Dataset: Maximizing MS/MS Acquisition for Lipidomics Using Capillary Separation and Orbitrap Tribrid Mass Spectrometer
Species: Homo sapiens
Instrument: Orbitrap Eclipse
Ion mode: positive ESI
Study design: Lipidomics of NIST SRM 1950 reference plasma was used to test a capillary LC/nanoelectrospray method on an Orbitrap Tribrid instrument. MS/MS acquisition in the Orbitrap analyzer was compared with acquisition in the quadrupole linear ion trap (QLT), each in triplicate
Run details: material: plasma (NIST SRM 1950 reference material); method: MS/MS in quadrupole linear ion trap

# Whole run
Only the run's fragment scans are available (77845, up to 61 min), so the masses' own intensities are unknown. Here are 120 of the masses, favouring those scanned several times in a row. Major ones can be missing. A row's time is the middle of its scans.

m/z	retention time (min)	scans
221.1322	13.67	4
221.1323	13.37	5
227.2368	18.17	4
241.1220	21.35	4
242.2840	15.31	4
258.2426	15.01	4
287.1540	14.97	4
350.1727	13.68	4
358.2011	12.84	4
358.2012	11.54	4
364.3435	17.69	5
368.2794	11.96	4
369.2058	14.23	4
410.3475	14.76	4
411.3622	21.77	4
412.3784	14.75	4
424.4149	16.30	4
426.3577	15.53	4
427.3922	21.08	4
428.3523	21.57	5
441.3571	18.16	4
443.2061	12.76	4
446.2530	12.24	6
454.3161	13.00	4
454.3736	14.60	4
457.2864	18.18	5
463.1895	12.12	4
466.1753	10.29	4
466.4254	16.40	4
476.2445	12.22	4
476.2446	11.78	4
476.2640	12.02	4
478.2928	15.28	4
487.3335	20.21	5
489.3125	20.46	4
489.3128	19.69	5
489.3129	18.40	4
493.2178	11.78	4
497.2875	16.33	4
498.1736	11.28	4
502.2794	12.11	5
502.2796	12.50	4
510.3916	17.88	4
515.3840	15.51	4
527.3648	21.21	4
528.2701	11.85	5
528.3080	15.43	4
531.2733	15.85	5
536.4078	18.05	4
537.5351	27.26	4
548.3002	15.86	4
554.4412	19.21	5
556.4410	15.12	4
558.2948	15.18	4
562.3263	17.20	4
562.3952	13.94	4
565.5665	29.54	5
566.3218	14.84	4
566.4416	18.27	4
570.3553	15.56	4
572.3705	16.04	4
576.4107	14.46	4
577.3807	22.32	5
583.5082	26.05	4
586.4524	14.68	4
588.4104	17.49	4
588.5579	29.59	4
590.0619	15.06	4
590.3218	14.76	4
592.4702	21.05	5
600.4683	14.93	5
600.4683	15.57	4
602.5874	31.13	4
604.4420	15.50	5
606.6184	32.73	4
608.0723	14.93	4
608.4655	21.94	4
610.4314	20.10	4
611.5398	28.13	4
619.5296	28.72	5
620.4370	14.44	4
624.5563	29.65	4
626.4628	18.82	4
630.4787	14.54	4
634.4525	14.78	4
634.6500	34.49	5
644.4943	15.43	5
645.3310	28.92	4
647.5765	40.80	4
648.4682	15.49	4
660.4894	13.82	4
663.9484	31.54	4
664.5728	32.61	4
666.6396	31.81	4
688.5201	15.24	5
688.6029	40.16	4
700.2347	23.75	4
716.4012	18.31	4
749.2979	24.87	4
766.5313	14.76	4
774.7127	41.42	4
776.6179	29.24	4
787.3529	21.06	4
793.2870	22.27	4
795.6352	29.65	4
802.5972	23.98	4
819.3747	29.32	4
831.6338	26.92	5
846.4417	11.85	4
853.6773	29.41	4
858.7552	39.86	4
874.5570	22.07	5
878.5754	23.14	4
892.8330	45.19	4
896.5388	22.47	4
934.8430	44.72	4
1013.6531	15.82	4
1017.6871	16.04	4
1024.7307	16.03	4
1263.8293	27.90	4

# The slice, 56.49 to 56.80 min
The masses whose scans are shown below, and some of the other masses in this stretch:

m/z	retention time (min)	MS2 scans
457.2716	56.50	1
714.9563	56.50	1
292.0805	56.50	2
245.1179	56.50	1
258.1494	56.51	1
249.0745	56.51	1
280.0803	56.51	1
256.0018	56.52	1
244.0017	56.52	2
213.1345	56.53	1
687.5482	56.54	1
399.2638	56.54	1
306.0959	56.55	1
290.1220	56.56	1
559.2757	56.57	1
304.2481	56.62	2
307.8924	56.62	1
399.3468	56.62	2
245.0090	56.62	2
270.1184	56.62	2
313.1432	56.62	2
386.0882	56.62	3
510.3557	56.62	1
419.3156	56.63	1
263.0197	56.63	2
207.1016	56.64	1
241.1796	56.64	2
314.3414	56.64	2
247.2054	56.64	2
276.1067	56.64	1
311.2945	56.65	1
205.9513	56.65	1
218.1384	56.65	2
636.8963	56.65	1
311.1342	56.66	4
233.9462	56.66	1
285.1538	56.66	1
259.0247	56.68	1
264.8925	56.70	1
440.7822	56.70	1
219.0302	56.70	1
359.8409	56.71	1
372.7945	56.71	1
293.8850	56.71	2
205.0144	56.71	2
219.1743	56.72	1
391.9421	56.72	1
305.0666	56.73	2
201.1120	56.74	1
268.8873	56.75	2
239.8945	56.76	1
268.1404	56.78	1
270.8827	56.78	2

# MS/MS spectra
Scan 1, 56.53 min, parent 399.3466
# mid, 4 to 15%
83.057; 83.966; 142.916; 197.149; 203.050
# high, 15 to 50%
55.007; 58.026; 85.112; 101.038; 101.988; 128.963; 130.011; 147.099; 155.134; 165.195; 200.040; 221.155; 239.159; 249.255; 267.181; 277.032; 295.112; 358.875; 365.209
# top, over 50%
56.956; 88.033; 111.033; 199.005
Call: Tentative composition C24H47O4+. A better scan would help confirm this. Much of the strong signal is not assigned to this ion.

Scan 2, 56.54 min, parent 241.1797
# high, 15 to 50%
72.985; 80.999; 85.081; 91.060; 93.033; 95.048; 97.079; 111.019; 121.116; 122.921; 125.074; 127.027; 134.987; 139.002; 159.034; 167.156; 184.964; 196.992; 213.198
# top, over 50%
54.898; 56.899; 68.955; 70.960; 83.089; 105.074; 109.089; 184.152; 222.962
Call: Tentative composition C14H25O3+. A better scan would help confirm this. Much of the strong signal is not assigned to this ion.

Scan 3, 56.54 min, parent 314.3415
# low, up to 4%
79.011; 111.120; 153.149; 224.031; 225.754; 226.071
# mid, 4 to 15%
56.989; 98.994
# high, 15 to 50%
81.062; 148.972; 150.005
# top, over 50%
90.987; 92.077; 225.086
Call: Tentative composition C20H44NO+. Possibly formed in the source. Much of the strong signal is not assigned to this ion.

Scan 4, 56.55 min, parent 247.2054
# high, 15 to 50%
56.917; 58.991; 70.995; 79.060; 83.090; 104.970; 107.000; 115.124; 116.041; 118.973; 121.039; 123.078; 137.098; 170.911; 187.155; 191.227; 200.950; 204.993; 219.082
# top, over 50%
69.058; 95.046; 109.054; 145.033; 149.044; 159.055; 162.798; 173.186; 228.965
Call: Formula: undetermined. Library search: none.

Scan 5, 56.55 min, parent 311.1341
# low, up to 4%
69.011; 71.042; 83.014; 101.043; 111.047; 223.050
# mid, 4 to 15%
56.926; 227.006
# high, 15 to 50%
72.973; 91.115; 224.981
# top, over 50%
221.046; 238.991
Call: Reads as siloxane background ion. A better scan would help confirm this. Confidence 0.93.

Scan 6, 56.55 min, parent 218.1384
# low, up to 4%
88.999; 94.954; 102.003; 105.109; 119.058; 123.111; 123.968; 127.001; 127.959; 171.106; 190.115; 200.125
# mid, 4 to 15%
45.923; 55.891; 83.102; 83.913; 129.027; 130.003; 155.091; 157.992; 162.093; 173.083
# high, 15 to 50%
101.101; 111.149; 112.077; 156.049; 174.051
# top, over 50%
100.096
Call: Tentative composition C10H20NO4+. A better scan would help confirm this.

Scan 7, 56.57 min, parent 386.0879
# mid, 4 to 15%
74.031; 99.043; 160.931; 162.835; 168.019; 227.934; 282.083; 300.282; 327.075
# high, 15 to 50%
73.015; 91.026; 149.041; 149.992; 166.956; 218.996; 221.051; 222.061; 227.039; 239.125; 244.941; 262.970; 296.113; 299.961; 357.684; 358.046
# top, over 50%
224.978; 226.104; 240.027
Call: Formula candidates: C17H16ClF3N3O2+ 0.35. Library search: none.

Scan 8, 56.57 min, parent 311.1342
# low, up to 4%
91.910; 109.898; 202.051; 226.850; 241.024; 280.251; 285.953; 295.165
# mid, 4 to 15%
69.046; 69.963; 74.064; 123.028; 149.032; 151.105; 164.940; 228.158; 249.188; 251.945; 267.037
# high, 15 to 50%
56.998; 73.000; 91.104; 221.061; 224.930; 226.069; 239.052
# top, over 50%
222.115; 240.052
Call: Reads as siloxane background ion. A better scan would help confirm this. Confidence 0.93.

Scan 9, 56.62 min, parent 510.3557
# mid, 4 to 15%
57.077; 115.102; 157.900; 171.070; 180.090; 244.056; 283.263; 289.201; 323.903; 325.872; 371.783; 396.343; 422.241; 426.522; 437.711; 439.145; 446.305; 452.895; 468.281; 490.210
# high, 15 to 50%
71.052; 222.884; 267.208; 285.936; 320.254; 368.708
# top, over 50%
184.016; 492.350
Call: Tentative composition C25H53NO7P+.

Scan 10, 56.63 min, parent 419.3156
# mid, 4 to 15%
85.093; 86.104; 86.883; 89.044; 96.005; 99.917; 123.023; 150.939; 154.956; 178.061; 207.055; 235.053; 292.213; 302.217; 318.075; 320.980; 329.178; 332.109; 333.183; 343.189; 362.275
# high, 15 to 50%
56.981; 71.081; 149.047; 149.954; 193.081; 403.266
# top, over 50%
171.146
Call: Tentative composition C26H43O4+. Much of the strong signal is not assigned to this ion.

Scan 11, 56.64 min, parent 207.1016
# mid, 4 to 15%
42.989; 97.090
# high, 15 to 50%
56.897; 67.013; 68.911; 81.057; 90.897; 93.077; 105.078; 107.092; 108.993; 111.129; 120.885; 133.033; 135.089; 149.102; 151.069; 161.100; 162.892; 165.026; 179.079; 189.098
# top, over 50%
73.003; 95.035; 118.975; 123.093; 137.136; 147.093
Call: Tentative composition C12H15O3+. This ion alone may not settle the call. Much of the strong signal is not assigned to this ion.

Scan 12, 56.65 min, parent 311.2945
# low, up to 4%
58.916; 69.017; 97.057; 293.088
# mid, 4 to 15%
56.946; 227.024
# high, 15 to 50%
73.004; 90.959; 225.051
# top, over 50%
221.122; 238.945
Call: Tentative composition C20H39O2+. Much of the strong signal is not assigned to this ion.

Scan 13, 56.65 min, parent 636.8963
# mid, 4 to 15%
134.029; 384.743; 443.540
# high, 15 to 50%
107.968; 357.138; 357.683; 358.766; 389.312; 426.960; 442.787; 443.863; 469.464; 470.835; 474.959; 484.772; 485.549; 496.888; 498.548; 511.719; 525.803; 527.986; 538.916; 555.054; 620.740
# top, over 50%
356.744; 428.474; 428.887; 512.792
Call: Reads as inorganic or metal-containing ion. Confidence 0.65.

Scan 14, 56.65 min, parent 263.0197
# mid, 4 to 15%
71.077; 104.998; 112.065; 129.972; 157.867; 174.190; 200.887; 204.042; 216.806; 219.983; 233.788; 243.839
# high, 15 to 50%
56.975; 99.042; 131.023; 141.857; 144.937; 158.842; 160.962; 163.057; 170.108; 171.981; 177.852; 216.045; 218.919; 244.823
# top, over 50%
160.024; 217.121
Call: Formula: undetermined. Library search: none.

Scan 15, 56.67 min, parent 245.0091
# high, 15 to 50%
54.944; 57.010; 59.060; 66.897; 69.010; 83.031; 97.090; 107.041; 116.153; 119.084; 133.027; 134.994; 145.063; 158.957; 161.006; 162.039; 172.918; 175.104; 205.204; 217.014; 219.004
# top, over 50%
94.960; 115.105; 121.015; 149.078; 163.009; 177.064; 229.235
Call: Mass differences fit CO to 217.014. Formula: undetermined. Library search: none.

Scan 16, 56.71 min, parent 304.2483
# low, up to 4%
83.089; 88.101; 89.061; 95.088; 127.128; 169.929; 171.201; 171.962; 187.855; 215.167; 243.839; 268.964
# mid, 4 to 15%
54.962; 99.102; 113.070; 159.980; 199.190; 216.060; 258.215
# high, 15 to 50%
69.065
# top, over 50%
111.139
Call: Composition C16H34NO4+; not identified further. A better scan would help confirm this. Much of the strong signal is not assigned to this ion.

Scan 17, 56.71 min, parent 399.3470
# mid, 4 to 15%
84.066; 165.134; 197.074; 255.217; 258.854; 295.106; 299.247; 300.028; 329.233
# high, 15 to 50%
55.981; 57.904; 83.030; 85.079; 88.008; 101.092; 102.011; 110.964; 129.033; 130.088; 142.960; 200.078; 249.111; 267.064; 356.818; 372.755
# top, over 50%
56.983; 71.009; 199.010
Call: Tentative composition C24H47O4+. Much of the strong signal is not assigned to this ion.

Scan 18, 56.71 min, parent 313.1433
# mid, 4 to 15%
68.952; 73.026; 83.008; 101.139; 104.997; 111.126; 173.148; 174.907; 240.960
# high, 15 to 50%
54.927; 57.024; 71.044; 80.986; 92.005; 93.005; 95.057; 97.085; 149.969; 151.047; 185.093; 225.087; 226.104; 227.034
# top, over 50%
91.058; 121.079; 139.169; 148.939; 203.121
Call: Tentative composition C19H21O4+. Much of the strong signal is not assigned to this ion.

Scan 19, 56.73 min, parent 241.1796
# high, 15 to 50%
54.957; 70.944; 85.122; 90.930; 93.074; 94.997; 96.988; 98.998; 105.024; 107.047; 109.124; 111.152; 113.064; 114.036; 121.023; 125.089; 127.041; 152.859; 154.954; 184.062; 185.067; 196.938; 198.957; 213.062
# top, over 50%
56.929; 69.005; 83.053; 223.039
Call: Tentative composition C14H25O3+. A better scan would help confirm this. Much of the strong signal is not assigned to this ion.

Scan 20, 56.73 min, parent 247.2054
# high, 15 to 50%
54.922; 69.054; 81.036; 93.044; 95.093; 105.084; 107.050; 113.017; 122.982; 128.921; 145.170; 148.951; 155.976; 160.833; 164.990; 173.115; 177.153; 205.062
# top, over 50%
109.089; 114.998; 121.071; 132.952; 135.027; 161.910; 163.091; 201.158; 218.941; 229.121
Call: Formula: undetermined. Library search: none.

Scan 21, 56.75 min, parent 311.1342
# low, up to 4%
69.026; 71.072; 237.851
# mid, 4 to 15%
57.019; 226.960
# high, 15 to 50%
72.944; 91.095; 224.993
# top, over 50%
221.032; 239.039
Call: Reads as siloxane background ion. A better scan would help confirm this. Confidence 0.93.

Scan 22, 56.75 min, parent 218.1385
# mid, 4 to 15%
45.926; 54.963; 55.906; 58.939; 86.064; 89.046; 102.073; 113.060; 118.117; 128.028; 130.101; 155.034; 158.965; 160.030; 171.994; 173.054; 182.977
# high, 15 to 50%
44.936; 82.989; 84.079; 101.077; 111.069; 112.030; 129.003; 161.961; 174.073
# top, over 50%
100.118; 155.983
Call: Tentative composition C10H20NO4+. Much of the strong signal is not assigned to this ion.

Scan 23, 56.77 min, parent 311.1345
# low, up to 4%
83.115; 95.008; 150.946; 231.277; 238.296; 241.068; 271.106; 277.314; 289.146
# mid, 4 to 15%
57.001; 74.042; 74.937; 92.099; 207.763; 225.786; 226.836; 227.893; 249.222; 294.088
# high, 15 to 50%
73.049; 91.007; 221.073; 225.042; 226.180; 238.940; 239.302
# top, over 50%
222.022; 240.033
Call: Reads as siloxane background ion. A better scan would help confirm this. Confidence 0.93.

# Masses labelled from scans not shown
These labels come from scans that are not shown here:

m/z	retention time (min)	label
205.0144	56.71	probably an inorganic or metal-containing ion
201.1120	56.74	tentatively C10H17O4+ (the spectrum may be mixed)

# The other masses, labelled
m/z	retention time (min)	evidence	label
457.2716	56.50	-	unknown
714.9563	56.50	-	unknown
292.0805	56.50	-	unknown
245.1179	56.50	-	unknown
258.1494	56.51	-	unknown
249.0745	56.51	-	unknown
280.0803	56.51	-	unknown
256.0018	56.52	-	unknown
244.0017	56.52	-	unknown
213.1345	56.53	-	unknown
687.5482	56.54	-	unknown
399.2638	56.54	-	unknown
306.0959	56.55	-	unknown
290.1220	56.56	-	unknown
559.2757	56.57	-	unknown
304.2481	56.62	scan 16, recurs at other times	probably C16H34NO4+ (the spectrum may be mixed) (perhaps background, or a peak's tail)
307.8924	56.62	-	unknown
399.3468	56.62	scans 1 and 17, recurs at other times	tentatively C24H47O4+ (the spectrum may be mixed) (perhaps background, or a peak's tail)
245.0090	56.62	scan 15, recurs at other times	unknown (perhaps background, or a peak's tail)
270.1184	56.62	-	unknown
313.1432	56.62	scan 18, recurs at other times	tentatively C19H21O4+ (the spectrum may be mixed) (perhaps background, or a peak's tail)
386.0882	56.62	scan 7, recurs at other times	unknown (perhaps background, or a peak's tail)
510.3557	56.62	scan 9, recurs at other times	tentatively C25H53NO7P+ (perhaps background, or a peak's tail)
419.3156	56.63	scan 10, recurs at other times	tentatively C26H43O4+ (the spectrum may be mixed) (perhaps background, or a peak's tail)
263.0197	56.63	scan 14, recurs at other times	unknown (perhaps background, or a peak's tail)
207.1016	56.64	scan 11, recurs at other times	tentatively C12H15O3+ (the spectrum may be mixed) (perhaps background, or a peak's tail)
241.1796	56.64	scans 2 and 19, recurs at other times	tentatively C14H25O3+ (the spectrum may be mixed) (perhaps background, or a peak's tail)
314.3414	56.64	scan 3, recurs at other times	tentatively C20H44NO+ (the spectrum may be mixed) (perhaps background, or a peak's tail)
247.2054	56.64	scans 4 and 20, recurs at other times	unknown (perhaps background, or a peak's tail)
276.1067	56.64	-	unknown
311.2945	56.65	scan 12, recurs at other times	tentatively C20H39O2+ (the spectrum may be mixed) (perhaps background, or a peak's tail)
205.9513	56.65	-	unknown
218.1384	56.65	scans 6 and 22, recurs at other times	tentatively C10H20NO4+ (perhaps background, or a peak's tail)
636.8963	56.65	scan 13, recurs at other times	probably an inorganic or metal-containing ion (perhaps background, or a peak's tail)
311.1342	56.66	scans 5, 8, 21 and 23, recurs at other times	probably a siloxane background ion (perhaps background, or a peak's tail)
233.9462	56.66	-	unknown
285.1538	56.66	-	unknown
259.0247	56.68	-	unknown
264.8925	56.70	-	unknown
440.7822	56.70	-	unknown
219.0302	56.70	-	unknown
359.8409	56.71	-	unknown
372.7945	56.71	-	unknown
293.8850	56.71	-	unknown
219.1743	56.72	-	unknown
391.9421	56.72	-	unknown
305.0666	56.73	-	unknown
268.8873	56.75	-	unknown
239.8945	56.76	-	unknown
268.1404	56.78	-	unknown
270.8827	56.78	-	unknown